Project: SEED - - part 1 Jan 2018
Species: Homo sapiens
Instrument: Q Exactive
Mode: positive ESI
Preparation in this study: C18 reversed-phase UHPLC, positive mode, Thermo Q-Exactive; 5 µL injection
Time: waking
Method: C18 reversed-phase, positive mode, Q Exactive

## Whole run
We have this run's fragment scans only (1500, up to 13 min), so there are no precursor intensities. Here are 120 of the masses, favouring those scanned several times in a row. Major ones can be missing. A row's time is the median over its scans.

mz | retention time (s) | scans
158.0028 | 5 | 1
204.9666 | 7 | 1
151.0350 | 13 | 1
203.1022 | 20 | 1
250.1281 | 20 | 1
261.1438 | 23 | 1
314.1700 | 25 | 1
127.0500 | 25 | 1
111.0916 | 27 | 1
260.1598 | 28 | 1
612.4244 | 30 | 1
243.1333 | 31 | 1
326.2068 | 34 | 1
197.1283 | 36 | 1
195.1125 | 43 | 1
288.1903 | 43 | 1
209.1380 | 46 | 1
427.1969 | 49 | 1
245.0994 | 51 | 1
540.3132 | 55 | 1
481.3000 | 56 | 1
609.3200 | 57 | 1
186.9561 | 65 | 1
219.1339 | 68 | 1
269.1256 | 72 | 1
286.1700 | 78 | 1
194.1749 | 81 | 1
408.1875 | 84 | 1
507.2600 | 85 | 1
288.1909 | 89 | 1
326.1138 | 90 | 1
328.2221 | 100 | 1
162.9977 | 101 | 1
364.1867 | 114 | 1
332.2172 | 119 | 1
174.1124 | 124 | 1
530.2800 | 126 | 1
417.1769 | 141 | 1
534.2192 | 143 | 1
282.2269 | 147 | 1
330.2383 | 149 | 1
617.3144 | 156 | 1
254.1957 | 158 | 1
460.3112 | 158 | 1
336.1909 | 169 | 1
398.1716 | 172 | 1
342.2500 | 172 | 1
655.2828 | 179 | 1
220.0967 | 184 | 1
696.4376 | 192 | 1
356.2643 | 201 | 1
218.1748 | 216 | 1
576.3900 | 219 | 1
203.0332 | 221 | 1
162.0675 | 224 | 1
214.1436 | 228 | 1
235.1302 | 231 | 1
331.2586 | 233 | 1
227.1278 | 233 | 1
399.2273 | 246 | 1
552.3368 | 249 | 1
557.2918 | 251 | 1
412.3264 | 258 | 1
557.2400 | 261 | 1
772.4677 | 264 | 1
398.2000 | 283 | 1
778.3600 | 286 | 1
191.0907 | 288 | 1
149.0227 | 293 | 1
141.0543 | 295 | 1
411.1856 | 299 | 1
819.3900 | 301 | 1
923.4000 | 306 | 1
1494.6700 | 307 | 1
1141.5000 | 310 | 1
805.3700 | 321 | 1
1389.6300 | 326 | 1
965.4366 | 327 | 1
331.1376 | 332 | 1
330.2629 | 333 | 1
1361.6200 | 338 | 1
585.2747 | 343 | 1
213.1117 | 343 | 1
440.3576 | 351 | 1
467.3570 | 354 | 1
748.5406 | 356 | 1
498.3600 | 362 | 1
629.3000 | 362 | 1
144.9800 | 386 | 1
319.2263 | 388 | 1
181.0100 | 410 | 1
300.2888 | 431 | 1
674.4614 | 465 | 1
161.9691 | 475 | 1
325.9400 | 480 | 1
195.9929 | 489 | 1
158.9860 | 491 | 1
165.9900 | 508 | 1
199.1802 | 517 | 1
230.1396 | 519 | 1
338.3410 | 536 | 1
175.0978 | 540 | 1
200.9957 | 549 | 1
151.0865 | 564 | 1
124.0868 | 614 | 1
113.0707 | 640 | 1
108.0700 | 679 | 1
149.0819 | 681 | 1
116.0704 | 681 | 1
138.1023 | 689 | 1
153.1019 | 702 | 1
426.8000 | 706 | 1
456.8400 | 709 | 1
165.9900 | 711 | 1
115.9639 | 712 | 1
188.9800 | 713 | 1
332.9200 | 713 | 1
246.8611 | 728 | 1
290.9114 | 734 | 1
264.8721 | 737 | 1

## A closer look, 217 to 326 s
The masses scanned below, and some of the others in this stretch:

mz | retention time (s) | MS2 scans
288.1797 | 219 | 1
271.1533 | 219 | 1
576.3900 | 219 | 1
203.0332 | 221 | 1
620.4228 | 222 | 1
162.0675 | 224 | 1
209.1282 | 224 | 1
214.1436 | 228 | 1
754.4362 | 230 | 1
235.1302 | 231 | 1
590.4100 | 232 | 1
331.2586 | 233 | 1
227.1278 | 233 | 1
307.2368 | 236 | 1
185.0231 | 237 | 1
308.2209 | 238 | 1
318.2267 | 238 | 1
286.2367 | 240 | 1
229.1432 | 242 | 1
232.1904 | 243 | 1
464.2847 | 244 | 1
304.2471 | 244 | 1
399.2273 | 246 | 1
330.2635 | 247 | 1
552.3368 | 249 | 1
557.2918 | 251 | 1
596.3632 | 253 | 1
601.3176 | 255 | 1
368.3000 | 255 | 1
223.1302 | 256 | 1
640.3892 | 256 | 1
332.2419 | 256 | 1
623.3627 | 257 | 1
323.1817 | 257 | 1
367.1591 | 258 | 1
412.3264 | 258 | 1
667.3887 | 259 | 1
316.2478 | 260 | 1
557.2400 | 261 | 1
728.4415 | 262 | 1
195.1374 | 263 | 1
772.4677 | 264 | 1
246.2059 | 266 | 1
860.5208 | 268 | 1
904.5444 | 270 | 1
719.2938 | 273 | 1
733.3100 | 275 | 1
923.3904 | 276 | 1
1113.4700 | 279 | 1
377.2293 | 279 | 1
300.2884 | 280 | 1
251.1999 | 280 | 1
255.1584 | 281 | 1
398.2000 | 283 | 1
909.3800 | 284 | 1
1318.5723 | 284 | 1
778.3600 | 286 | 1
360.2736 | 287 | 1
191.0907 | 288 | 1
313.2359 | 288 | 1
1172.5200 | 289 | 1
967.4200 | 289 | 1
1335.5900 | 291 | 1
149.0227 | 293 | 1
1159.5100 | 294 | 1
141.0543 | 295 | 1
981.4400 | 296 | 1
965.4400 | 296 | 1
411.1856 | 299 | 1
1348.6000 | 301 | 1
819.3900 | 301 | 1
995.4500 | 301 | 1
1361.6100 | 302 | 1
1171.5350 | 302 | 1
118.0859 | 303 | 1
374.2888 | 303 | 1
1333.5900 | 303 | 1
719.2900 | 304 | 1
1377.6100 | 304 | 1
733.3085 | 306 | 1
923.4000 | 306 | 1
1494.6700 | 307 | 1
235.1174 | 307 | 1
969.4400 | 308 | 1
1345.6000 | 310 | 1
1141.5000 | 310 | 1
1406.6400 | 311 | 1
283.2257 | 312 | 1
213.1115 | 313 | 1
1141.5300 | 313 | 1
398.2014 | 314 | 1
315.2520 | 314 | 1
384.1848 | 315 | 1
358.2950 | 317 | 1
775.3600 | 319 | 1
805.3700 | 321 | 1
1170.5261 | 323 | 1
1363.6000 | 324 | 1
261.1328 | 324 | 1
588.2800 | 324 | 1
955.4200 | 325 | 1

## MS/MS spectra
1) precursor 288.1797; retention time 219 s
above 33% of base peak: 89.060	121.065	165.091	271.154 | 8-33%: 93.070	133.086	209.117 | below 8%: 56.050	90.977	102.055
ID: The ion is C14H26NO5+. Confidence 1.00.
Annotated peaks:
89.060 = C4H9O2+
93.070 = C7H9+
121.065 = C8H9O+
133.086 = C6H13O3+
209.117 = C12H17O3+
271.154 = C14H23O5+ (loss of NH3)

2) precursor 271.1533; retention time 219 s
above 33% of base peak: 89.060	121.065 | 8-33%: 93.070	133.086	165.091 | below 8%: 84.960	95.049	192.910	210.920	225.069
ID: Likely 2-[2-[2-(2-phenoxyethoxy)ethoxy]ethoxy]ethanol, OCCOCCOCCOCCOc1ccccc1 (C14H22O5, [M+H]+). Confidence 0.76. Likely class: Phenol ethers.
Annotated peaks:
89.060 = C4H9O2+ from *CCOCCO
93.070 = C7H9+
95.049 = C6H7O+ from *Oc1ccccc1
121.065 = C8H9O+ from *CCOc1ccccc1
133.086 = C6H13O3+ from *CCOCCOCCO
165.091 = C10H13O2+ from *CCOCCOc1ccccc1
Possible structures for C14H22O5 [M+H]+ (probability):
0.76 2-[2-[2-(2-phenoxyethoxy)ethoxy]ethoxy]ethanol, OCCOCCOCCOCCOc1ccccc1
0.24 none of these

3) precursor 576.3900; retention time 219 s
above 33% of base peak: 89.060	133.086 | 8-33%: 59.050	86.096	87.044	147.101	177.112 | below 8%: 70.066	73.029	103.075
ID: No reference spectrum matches. Formula candidates: C33H54NO7+ 0.27. Small ions: 147.101 C7H15O3+, 133.086 C6H13O3+, 103.075 C5H11O2+, 89.060 C4H9O2+, 87.044 C4H7O2+, 86.096 C5H12N+, 73.029 C3H5O2+, 59.050 C3H7O+.

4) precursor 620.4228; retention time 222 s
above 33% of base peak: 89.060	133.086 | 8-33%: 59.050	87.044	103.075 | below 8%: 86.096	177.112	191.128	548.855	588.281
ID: C28H62NO13+; most likely C28H58O13 as [M+NH4]+. No structure assigned. Confidence 0.94. Likely class: Organooxygen compounds.
Annotated peaks:
59.050 = C3H7O+
87.044 = C4H7O2+
89.060 = C4H9O2+
103.075 = C5H11O2+
133.086 = C6H13O3+
177.112 = C8H17O4+
191.128 = C9H19O4+

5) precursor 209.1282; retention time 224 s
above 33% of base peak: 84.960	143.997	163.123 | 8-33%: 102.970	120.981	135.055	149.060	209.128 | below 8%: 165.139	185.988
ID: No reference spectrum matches. No formula scored well. Mass differences fit CH2O2 to 163.123. Small ions: 165.139 C10H17N2+, 163.123 C10H15N2+.

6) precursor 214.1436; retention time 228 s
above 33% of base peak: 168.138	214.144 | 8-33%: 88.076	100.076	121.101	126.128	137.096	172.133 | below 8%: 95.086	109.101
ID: C11H20NO3+; most likely C11H19NO3 as [M+H]+. No structure assigned. Confidence 0.92. Likely class: Carboxylic acids and derivatives.
Annotated peaks:
88.076 = C4H10NO+
95.086 = C7H11+
100.076 = C5H10NO+
109.101 = C8H13+
121.101 = C9H13+ (loss of C2H7NO3)
126.128 = C8H16N+ (loss of C3H4O3)
137.096 = C9H13O+ (loss of C2H7NO2)
168.138 = C10H18NO+ (loss of CH2O2)
172.133 = C9H18NO2+ (loss of C2H2O)
214.144 = C11H20NO3+ precursor
Possible structures for C11H19NO3 [M+H]+ (probability):
0.29 4-methyl-2-[[(Z)-4-oxopent-2-en-2-yl]amino]pentanoic acid, CC(=O)C=C(C)NC(CC(C)C)C(=O)O
0.03 CCC(C)C(NC(C)=CC(C)=O)C(=O)O (in silico)
0.68 none of these

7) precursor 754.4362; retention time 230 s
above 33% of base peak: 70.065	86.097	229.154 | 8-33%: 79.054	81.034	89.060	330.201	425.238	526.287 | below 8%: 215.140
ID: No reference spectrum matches. No formula scored well. Small ions: 89.060 C4H9O2+, 86.097 C5H12N+, 81.034 C5H5O+, 79.054 C6H7+, 70.065 C4H8N+.

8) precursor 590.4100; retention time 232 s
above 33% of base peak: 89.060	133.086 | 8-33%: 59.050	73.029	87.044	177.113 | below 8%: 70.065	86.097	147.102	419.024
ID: C27H60NO12+; most likely C27H56O12 as [M+NH4]+. No structure assigned. Confidence 0.94.
Annotated peaks:
59.050 = C3H7O+
73.029 = C3H5O2+
87.044 = C4H7O2+
89.060 = C4H9O2+
133.086 = C6H13O3+
147.102 = C7H15O3+
177.113 = C8H17O4+

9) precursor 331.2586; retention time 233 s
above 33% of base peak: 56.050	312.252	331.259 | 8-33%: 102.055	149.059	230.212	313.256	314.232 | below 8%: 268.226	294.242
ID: C17H35N2O4+; most likely C17H34N2O4 as [M+H]+. No structure assigned. Confidence 0.89. Likely class: Carboxylic acids and derivatives.
Annotated peaks:
56.050 = C3H6N+
102.055 = C4H8NO2+
149.059 = C9H9O2+
230.212 = C13H28NO2+
314.232 = C17H32NO4+ (loss of NH3)
331.259 = C17H35N2O4+ precursor

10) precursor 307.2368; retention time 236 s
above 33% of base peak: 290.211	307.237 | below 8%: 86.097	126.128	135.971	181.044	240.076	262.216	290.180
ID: The ion is C18H31N2O2+. Confidence 0.98.
Annotated peaks:
86.097 = C5H12N+
126.128 = C8H16N+
290.211 = C18H28NO2+ (loss of NH3)
307.237 = C18H31N2O2+ precursor

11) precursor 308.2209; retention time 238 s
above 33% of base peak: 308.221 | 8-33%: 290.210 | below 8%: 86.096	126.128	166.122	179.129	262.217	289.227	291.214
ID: C18H30NO3+; most likely C18H29NO3 as [M+H]+. No structure assigned. Confidence 0.99.
Annotated peaks:
166.122 = C10H16NO+
262.217 = C17H28NO+ (loss of CH2O2)
290.210 = C18H28NO2+ (loss of H2O)
308.221 = C18H30NO3+ precursor
Possible structures for C18H29NO3 [M+H]+ (probability):
0.06 1-hydroxy-12-(5-hydroxy-6-methylpyridin-2-yl)dodecan-6-one, Cc1nc(CCCCCCC(=O)CCCCCO)ccc1O
0.04 12-(4-hydroxyanilino)dodecanoic acid, O=C(O)CCCCCCCCCCCNc1ccc(O)cc1
0.03 O=C(O)CC1(CN2CC3(CCCCC3)CC2=O)CCCCC1
0.87 none of these

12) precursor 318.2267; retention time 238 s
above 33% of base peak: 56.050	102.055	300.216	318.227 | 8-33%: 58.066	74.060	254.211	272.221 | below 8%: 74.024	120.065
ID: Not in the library, but it fragments like 3-hydroxylauroyl L-2-aminoadipic acid (CCCCCCCCCC(O)CC(=O)NC(CCCC(=O)O)C(=O)O) offset by -42.0106 = -C2H2O. That gives C16H31NO5 ([M+H]+). Treat the relationship as a lead only.
Annotated peaks:
56.050 = C3H6N+
74.060 = C3H8NO+
102.055 = C4H8NO2+
120.065 = C4H10NO3+
254.211 = C15H28NO2+ (loss of CH2O2 + H2O)
272.221 = C15H30NO3+ (loss of CH2O2)
300.216 = C16H30NO4+ (loss of H2O)
318.227 = C16H32NO5+ precursor

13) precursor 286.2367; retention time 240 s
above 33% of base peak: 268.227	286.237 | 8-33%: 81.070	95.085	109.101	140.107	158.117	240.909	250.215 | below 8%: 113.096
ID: Ion formula probably C16H32NO3+. Confidence 0.76.
Annotated peaks:
81.070 = C6H9+
95.085 = C7H11+
109.101 = C8H13+
113.096 = C7H13O+
140.107 = C8H14NO+
158.117 = C8H16NO2+
250.215 = C16H28NO+ (loss of 2 H2O)
268.227 = C16H30NO2+ (loss of H2O)
286.237 = C16H32NO3+ precursor

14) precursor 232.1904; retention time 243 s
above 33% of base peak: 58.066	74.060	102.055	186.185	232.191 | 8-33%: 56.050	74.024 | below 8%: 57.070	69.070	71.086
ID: C12H26NO3+; most likely C12H25NO3 as [M+H]+. No structure assigned. Confidence 1.00. Likely class: Carboxylic acids and derivatives.
Annotated peaks:
56.050 = C3H6N+
57.070 = C4H9+
58.066 = C3H8N+
69.070 = C5H9+
74.024 = C2H4NO2+
74.060 = C3H8NO+
102.055 = C4H8NO2+
186.185 = C11H24NO+ (loss of CH2O2)
232.191 = C12H26NO3+ precursor
Possible structures for C12H25NO3 [M+H]+ (probability):
0.41 2-amino-4-octoxybutanoic acid, CCCCCCCCOCCC(N)C(=O)O
0.59 none of these

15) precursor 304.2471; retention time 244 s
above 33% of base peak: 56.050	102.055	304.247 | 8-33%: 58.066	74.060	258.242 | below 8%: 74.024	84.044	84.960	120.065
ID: C16H34NO4+; most likely C16H33NO4 as [M+H]+. No structure assigned. Confidence 0.83.
Annotated peaks:
56.050 = C3H6N+
58.066 = C3H8N+
74.024 = C2H4NO2+
74.060 = C3H8NO+
84.044 = C4H6NO+
102.055 = C4H8NO2+
120.065 = C4H10NO3+
258.242 = C15H32NO2+ (loss of CH2O2)
304.247 = C16H34NO4+ precursor

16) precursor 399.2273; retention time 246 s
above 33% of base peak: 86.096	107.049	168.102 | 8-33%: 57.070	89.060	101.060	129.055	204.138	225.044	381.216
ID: C23H31N2O4+; most likely C23H30N2O4 as [M+H]+. No structure assigned. Confidence 0.77.
Annotated peaks:
57.070 = C4H9+
86.096 = C5H12N+
101.060 = C5H9O2+
107.049 = C7H7O+
129.055 = C6H9O3+
168.102 = C9H14NO2+
204.138 = C13H18NO+
381.216 = C23H29N2O3+ (loss of H2O)

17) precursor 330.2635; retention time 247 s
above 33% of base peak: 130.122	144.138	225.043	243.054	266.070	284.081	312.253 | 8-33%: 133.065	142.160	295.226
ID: Ion formula probably C18H36NO4+. Confidence 0.80.
Annotated peaks:
133.065 = C9H9O+
295.226 = C18H31O3+ (loss of H2O + NH3)
312.253 = C18H34NO3+ (loss of H2O)

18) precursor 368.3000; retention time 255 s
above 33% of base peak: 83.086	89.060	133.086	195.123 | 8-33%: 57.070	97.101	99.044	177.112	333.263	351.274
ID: C18H42NO6+; most likely C18H38O6 as [M+NH4]+. No structure assigned. Confidence 0.98.
Annotated peaks:
57.070 = C4H9+
83.086 = C6H11+
89.060 = C4H9O2+
97.101 = C7H13+
99.044 = C5H7O2+
133.086 = C6H13O3+
177.112 = C8H17O4+
195.123 = C8H19O5+
333.263 = C18H37O5+ (loss of H2O + NH3)
351.274 = C18H39O6+ (loss of NH3)
Possible structures for C18H38O6 [M+NH4]+ (probability):
0.08 OCCCCCCCCCCOCCOCCOCCOCCO (in silico)
0.03 1-[2-[2-[2-(2-hydroxyethoxy)ethoxy]ethoxy]ethoxy]decan-2-ol, CCCCCCCCC(O)COCCOCCOCCOCCO
0.89 none of these

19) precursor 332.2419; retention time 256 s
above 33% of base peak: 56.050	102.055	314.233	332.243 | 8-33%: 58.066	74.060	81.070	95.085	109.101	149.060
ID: C17H34NO5+; most likely C17H33NO5 as [M+H]+. No structure assigned. Confidence 0.94. Likely class: Carboxylic acids and derivatives.
Annotated peaks:
56.050 = C3H6N+
58.066 = C3H8N+
74.060 = C3H8NO+
81.070 = C6H9+
95.085 = C7H11+
102.055 = C4H8NO2+
109.101 = C8H13+
149.060 = C9H9O2+
314.233 = C17H32NO4+ (loss of H2O)
332.243 = C17H34NO5+ precursor

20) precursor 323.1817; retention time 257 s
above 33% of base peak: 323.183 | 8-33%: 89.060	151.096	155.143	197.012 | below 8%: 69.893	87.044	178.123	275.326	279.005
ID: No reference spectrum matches. No formula scored well. Small ions: 155.143 C10H19O+, 89.060 C4H9O2+, 87.044 C4H7O2+.

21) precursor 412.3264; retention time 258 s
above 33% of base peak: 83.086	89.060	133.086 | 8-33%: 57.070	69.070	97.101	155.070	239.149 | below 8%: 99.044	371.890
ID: C20H46NO7+; most likely C20H42O7 as [M+NH4]+. No structure assigned. Confidence 0.97. Likely class: Organooxygen compounds.
Annotated peaks:
57.070 = C4H9+
69.070 = C5H9+
83.086 = C6H11+
89.060 = C4H9O2+
97.101 = C7H13+
99.044 = C5H7O2+
133.086 = C6H13O3+
155.070 = C8H11O3+
239.149 = C10H23O6+
Possible structures for C20H42O7 [M+NH4]+ (probability):
0.09 OCCCCCCCCCCOCCOCCOCCOCCOCCO (in silico)
0.07 CCCCCCCCC(O)COCCOCCOCCOCCOCCO
0.84 none of these

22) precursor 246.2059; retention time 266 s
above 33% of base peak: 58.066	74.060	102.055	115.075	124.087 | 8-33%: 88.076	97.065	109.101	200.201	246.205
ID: Ion formula probably C13H28NO3+. Confidence 0.81.
Annotated peaks:
58.066 = C3H8N+
74.060 = C3H8NO+
88.076 = C4H10NO+
97.065 = C6H9O+
102.055 = C4H8NO2+
109.101 = C8H13+
115.075 = C6H11O2+
200.201 = C12H26NO+ (loss of CH2O2)
246.205 = C13H28NO3+ precursor

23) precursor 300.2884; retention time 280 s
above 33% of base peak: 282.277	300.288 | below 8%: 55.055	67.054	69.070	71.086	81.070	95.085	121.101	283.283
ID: The ion is C18H38NO2+.

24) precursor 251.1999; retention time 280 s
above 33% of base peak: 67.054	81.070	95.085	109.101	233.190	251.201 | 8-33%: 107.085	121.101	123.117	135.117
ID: The ion is C16H27O2+. Confidence 1.00. Likely class: Fatty Acyls.
Annotated peaks:
67.054 = C5H7+
81.070 = C6H9+
95.085 = C7H11+
107.085 = C8H11+
109.101 = C8H13+
121.101 = C9H13+
123.117 = C9H15+
135.117 = C10H15+
233.190 = C16H25O+ (loss of H2O)
251.201 = C16H27O2+ precursor

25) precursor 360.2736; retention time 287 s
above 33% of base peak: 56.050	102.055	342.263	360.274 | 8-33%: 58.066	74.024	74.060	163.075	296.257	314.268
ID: C19H38NO5+; most likely C19H37NO5 as [M+H]+. No structure assigned. Confidence 0.92.
Annotated peaks:
56.050 = C3H6N+
58.066 = C3H8N+
74.024 = C2H4NO2+
74.060 = C3H8NO+
102.055 = C4H8NO2+
163.075 = C10H11O2+
296.257 = C18H34NO2+ (loss of CH2O2 + H2O)
314.268 = C18H36NO3+ (loss of CH2O2)
342.263 = C19H36NO4+ (loss of H2O)
360.274 = C19H38NO5+ precursor

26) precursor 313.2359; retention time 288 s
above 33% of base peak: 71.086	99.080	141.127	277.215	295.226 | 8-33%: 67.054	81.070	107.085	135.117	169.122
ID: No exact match. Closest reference: FA 18:2;O ([M+H]+ 297.2424), shifted by +15.9949 (+O). So [M+H]+ of C18H32O4. The scaffold is a hypothesis.
Annotated peaks:
67.054 = C5H7+
71.086 = C5H11+
81.070 = C6H9+
99.080 = C6H11O+
107.085 = C8H11+
135.117 = C10H15+
169.122 = C10H17O2+
277.215 = C18H29O2+ (loss of 2 H2O)
295.226 = C18H31O3+ (loss of H2O)

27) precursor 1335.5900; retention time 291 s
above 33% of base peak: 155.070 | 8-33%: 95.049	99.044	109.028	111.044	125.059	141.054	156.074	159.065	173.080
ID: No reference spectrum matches. No formula scored well. Small ions: 155.070 C8H11O3+, 141.054 C7H9O3+, 125.059 C7H9O2+, 111.044 C6H7O2+, 109.028 C6H5O2+, 99.044 C5H7O2+, 95.049 C6H7O+.

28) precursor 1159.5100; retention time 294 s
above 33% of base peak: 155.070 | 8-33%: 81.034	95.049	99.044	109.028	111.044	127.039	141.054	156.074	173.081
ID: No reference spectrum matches. No formula scored well. Small ions: 173.081 C8H13O4+, 155.070 C8H11O3+, 141.054 C7H9O3+, 127.039 C6H7O3+, 111.044 C6H7O2+, 109.028 C6H5O2+, 99.044 C5H7O2+, 95.049 C6H7O+, 81.034 C5H5O+.

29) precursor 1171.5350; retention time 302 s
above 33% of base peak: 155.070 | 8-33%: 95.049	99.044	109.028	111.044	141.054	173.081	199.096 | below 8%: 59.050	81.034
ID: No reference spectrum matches. No formula scored well. Small ions: 155.070 C8H11O3+, 141.054 C7H9O3+, 111.044 C6H7O2+, 109.028 C6H5O2+, 99.044 C5H7O2+, 95.049 C6H7O+, 81.034 C5H5O+, 59.050 C3H7O+.

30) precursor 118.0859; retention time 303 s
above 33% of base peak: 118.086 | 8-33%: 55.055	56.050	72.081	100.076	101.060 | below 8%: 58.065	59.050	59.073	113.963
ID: The ion is C5H12NO2+. Confidence 1.00. Likely class: Fatty Acyls.
Annotated peaks:
55.055 = C4H7+ (loss of CH5NO2)
56.050 = C3H6N+ (loss of C2H6O2)
58.065 = C3H8N+ (loss of C2H4O2)
59.050 = C3H7O+ (loss of C2H5NO)
72.081 = C4H10N+ (loss of CH2O2)
100.076 = C5H10NO+ (loss of H2O)
101.060 = C5H9O2+ (loss of NH3)
118.086 = C5H12NO2+ precursor

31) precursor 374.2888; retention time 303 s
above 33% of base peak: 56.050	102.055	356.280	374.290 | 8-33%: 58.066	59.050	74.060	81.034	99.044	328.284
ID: C20H40NO5+; most likely C20H39NO5 as [M+H]+. No structure assigned. Confidence 0.96. Likely class: Carboxylic acids and derivatives.
Annotated peaks:
56.050 = C3H6N+
58.066 = C3H8N+
59.050 = C3H7O+
74.060 = C3H8NO+
81.034 = C5H5O+
99.044 = C5H7O2+
102.055 = C4H8NO2+
328.284 = C19H38NO3+ (loss of CH2O2)
356.280 = C20H38NO4+ (loss of H2O)
374.290 = C20H40NO5+ precursor

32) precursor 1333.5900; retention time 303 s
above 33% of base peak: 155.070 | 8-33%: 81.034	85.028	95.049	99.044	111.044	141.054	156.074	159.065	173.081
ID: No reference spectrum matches. No formula scored well. Small ions: 173.081 C8H13O4+, 155.070 C8H11O3+, 141.054 C7H9O3+, 111.044 C6H7O2+, 99.044 C5H7O2+, 95.049 C6H7O+, 85.028 C4H5O2+, 81.034 C5H5O+.

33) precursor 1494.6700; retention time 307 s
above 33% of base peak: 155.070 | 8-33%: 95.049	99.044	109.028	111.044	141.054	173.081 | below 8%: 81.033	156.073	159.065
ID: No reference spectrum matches. No formula scored well. Small ions: 155.070 C8H11O3+, 141.054 C7H9O3+, 111.044 C6H7O2+, 109.028 C6H5O2+, 99.044 C5H7O2+, 95.049 C6H7O+, 81.033 C5H5O+.

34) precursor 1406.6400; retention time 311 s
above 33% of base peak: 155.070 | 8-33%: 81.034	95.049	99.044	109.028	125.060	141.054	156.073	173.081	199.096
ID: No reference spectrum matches. No formula scored well. Small ions: 155.070 C8H11O3+, 141.054 C7H9O3+, 125.060 C7H9O2+, 109.028 C6H5O2+, 99.044 C5H7O2+, 95.049 C6H7O+, 81.034 C5H5O+.

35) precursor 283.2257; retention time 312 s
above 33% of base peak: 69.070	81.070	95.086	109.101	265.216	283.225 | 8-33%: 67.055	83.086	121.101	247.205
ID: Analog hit: FA 16:1 | [M+H]+ | delta +27.9949 | +CO. That gives C17H30O3 ([M+H]+). The formula is firmer than the structure.
Annotated peaks:
67.055 = C5H7+
69.070 = C5H9+
81.070 = C6H9+
83.086 = C6H11+
95.086 = C7H11+
109.101 = C8H13+
121.101 = C9H13+
247.205 = C17H27O+ (loss of 2 H2O)
265.216 = C17H29O2+ (loss of H2O)
283.225 = C17H31O3+ precursor

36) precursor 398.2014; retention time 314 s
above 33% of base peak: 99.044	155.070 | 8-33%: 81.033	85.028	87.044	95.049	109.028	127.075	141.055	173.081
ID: C16H32NO10+; most likely C16H28O10 as [M+NH4]+. No structure assigned. Confidence 0.82.
Annotated peaks:
81.033 = C5H5O+
85.028 = C4H5O2+
87.044 = C4H7O2+
95.049 = C6H7O+
99.044 = C5H7O2+
109.028 = C6H5O2+
127.075 = C7H11O2+
141.055 = C7H9O3+
155.070 = C8H11O3+
173.081 = C8H13O4+

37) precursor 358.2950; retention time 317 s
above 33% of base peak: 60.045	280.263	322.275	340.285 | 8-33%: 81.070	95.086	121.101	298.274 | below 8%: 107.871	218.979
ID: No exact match. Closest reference: Cer 20:1;O2 ([M+H]+ 342.3003), shifted by +15.9949 (+O). Likely C20H39NO4, observed as [M+H]+. The link is tentative.
Annotated peaks:
60.045 = C2H6NO+
81.070 = C6H9+
95.086 = C7H11+
121.101 = C9H13+
280.263 = C18H34NO+ (loss of C2H6O3)
298.274 = C18H36NO2+ (loss of C2H4O2)
322.275 = C20H36NO2+ (loss of 2 H2O)
340.285 = C20H38NO3+ (loss of H2O)

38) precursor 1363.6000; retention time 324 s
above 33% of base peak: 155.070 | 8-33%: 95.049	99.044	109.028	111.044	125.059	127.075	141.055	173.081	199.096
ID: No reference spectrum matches. No formula scored well. Small ions: 173.081 C8H13O4+, 155.070 C8H11O3+, 141.055 C7H9O3+, 127.075 C7H11O2+, 125.059 C7H9O2+, 111.044 C6H7O2+, 109.028 C6H5O2+, 99.044 C5H7O2+, 95.049 C6H7O+.

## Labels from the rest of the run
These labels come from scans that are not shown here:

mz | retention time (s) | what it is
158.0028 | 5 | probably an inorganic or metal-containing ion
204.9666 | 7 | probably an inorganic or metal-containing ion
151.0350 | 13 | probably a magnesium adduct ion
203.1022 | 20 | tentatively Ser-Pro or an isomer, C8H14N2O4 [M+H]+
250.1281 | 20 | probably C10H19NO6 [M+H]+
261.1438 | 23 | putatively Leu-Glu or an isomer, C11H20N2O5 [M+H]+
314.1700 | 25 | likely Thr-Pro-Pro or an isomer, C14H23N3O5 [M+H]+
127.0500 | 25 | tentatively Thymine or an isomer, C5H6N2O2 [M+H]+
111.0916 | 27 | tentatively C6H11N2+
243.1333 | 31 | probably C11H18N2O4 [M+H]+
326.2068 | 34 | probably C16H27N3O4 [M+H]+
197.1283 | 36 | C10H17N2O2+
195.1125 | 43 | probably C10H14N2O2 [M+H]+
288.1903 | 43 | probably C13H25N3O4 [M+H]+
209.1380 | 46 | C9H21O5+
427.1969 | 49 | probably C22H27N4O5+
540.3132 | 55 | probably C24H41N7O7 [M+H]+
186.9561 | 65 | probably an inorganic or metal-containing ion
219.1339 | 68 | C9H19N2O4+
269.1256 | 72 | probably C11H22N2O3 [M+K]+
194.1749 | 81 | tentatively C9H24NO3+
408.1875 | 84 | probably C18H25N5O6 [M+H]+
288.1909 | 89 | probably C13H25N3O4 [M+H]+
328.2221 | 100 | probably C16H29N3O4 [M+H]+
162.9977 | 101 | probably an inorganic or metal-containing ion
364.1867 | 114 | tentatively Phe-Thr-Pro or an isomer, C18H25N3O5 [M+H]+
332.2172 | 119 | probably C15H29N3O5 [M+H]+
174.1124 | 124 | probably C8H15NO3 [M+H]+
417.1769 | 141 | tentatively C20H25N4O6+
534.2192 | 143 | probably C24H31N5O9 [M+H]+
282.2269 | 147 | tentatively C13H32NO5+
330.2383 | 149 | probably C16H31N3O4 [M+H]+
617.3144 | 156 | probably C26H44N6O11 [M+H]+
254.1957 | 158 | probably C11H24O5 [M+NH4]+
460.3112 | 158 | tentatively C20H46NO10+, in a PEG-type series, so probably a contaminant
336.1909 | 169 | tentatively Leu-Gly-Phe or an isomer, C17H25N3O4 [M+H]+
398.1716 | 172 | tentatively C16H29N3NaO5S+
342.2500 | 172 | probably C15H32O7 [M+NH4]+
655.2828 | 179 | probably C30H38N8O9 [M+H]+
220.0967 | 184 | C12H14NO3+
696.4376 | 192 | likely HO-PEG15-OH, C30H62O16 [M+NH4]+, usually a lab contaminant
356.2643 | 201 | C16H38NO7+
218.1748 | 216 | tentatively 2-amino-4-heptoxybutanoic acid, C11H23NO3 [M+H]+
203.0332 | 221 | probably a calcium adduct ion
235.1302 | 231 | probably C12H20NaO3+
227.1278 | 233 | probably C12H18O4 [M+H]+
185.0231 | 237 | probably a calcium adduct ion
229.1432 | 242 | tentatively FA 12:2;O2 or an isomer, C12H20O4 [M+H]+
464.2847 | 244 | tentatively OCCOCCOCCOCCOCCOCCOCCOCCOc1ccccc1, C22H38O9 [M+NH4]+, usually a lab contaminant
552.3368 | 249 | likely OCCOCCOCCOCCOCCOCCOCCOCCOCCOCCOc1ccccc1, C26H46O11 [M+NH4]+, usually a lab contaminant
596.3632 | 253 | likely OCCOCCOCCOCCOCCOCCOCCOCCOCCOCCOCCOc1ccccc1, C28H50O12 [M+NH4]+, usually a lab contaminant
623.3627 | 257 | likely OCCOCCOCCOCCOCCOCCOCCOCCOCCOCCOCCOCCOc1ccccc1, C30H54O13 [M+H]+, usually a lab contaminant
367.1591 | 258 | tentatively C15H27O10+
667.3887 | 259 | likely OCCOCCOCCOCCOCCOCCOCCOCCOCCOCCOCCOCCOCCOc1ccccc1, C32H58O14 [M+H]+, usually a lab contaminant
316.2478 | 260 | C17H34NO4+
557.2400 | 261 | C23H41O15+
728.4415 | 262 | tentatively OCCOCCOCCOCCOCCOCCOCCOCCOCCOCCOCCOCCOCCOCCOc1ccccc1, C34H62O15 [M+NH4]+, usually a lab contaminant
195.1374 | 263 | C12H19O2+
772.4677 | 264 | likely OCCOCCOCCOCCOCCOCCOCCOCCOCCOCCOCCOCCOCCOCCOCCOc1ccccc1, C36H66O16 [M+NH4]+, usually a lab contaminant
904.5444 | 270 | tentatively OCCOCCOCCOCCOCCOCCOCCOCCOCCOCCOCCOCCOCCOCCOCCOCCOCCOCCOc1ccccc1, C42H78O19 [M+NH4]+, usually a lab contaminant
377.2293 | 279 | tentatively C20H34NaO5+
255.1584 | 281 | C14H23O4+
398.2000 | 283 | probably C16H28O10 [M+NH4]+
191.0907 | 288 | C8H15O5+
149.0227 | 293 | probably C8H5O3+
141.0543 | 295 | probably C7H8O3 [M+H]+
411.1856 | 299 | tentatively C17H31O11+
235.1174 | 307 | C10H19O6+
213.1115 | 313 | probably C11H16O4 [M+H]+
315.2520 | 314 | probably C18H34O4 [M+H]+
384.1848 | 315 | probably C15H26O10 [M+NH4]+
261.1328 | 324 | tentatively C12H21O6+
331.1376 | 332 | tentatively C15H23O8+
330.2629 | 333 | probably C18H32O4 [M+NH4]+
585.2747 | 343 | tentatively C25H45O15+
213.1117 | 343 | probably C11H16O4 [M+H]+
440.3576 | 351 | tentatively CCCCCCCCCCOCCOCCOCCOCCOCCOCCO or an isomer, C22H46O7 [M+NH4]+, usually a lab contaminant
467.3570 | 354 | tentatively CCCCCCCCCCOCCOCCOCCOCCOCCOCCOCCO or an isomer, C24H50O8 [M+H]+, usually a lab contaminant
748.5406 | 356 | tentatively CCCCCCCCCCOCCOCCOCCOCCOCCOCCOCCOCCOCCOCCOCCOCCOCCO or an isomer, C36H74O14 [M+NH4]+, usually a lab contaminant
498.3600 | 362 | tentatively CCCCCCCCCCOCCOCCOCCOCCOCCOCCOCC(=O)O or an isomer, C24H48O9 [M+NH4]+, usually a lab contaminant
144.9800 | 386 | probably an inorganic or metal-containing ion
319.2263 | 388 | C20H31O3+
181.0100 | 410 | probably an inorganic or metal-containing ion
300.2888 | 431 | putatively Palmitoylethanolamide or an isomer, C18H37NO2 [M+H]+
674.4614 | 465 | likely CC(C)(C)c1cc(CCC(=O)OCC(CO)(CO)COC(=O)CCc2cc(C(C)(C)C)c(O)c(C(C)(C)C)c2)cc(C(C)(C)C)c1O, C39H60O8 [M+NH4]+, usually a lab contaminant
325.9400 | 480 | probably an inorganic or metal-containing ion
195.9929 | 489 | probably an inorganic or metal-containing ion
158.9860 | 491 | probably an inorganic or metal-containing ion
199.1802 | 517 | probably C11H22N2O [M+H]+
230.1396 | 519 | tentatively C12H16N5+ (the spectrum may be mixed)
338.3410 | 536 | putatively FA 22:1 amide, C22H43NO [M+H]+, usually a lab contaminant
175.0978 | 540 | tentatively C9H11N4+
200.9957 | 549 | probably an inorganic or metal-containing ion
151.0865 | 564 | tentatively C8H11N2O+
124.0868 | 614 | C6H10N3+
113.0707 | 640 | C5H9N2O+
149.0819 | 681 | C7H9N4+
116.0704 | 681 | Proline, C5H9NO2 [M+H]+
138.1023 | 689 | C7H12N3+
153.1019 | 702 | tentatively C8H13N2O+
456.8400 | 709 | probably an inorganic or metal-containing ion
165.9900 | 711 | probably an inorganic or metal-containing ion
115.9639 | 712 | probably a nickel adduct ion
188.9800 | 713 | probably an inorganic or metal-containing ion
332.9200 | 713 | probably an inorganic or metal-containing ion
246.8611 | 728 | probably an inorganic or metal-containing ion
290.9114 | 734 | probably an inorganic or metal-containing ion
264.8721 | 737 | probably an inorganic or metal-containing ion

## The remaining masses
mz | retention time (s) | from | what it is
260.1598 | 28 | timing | probably [M+NH4]+ of the molecule that gives 243.1333 (C11H18N2O4)
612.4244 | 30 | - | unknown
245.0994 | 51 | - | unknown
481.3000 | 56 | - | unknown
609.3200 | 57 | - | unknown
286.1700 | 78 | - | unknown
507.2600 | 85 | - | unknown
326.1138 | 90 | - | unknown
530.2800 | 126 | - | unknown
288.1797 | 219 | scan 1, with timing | probably [M+NH4]+ of the molecule that gives 271.1533 (C14H22O5), usually a lab contaminant
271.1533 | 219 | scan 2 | likely 2-[2-[2-(2-phenoxyethoxy)ethoxy]ethoxy]ethanol, C14H22O5 [M+H]+, usually a lab contaminant
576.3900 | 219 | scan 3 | unknown
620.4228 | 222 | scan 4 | probably C28H58O13 [M+NH4]+
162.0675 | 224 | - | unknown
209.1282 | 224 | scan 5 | unknown
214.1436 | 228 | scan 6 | probably C11H19NO3 [M+H]+
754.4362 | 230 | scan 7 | unknown
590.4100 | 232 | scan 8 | probably C27H56O12 [M+NH4]+
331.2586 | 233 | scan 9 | probably C17H34N2O4 [M+H]+
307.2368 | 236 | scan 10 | C18H31N2O2+
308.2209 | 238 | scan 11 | probably C18H29NO3 [M+H]+
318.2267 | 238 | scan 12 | probably C16H31NO5 [M+H]+
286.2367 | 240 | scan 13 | tentatively C16H32NO3+
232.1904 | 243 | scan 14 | probably C12H25NO3 [M+H]+
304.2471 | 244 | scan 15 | probably C16H33NO4 [M+H]+
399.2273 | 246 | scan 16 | probably C23H30N2O4 [M+H]+
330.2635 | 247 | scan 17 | tentatively C18H36NO4+
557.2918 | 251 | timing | probably [M+Na]+ of the molecule that gives 552.3368 (likely OCCOCCOCCOCCOCCOCCOCCOCCOCCOCCOc1ccccc1), usually a lab contaminant
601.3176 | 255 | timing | probably [M+Na]+ of the molecule that gives 596.3632 (likely OCCOCCOCCOCCOCCOCCOCCOCCOCCOCCOCCOc1ccccc1), usually a lab contaminant
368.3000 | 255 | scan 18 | probably C18H38O6 [M+NH4]+
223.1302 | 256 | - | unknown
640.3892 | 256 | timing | probably [M+NH4]+ of the molecule that gives 623.3627 (C30H54O13), usually a lab contaminant
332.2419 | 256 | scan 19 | probably C17H33NO5 [M+H]+
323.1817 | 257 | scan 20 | unknown
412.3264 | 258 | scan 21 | probably C20H42O7 [M+NH4]+
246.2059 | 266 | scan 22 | tentatively C13H28NO3+
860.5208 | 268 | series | probably an ethoxylated polymer, one of a series with steps of C2H4O
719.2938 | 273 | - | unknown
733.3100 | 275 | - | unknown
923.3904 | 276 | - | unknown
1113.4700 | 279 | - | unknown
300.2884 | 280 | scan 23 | probably C18H38NO2+
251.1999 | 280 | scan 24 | C16H27O2+
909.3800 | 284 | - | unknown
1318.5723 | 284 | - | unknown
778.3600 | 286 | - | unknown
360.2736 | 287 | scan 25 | probably C19H37NO5 [M+H]+
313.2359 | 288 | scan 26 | probably C18H32O4 [M+H]+
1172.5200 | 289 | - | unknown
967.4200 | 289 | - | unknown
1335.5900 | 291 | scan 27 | unknown
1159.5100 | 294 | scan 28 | unknown
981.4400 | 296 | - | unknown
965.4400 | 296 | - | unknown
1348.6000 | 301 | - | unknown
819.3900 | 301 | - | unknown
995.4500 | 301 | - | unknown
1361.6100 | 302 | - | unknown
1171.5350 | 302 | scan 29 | unknown
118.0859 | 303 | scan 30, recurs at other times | C5H12NO2+ (perhaps background, or a peak's tail)
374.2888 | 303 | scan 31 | probably C20H39NO5 [M+H]+
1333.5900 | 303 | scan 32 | unknown
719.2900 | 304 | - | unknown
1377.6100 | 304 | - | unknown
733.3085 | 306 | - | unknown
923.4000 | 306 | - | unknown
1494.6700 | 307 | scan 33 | unknown
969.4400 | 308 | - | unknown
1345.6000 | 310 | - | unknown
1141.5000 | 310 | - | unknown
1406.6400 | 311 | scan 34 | unknown
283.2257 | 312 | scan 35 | probably C17H30O3 [M+H]+
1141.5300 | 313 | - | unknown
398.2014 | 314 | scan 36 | probably C16H28O10 [M+NH4]+
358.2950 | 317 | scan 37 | probably C20H39NO4 [M+H]+
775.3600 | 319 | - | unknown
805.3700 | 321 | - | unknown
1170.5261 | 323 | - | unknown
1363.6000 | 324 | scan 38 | unknown
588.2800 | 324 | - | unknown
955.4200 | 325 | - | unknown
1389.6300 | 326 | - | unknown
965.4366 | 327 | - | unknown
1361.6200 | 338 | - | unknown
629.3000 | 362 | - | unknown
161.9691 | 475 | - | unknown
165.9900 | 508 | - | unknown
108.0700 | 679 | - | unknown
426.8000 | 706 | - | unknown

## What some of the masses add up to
- At 31 s, 2 masses probably come from one molecule, C11H18N2O4: 243.1333 [M+H]+ and 260.1598 [M+NH4]+.
- At 219 s, 2 masses probably come from one molecule, likely 2-[2-[2-(2-phenoxyethoxy)ethoxy]ethoxy]ethanol (C14H22O5), usually a lab contaminant: 271.1533 [M+H]+ and 288.1797 [M+NH4]+.
- At 249 s, 2 masses probably come from one molecule, likely OCCOCCOCCOCCOCCOCCOCCOCCOCCOCCOc1ccccc1 (C26H46O11), usually a lab contaminant: 552.3368 [M+NH4]+ and 557.2918 [M+Na]+.
- At 253 s, 2 masses probably come from one molecule, likely OCCOCCOCCOCCOCCOCCOCCOCCOCCOCCOCCOc1ccccc1 (C28H50O12), usually a lab contaminant: 596.3632 [M+NH4]+ and 601.3176 [M+Na]+.
- At 257 s, 2 masses probably come from one molecule, likely OCCOCCOCCOCCOCCOCCOCCOCCOCCOCCOCCOCCOc1ccccc1 (C30H54O13), usually a lab contaminant: 623.3627 [M+H]+ and 640.3892 [M+NH4]+.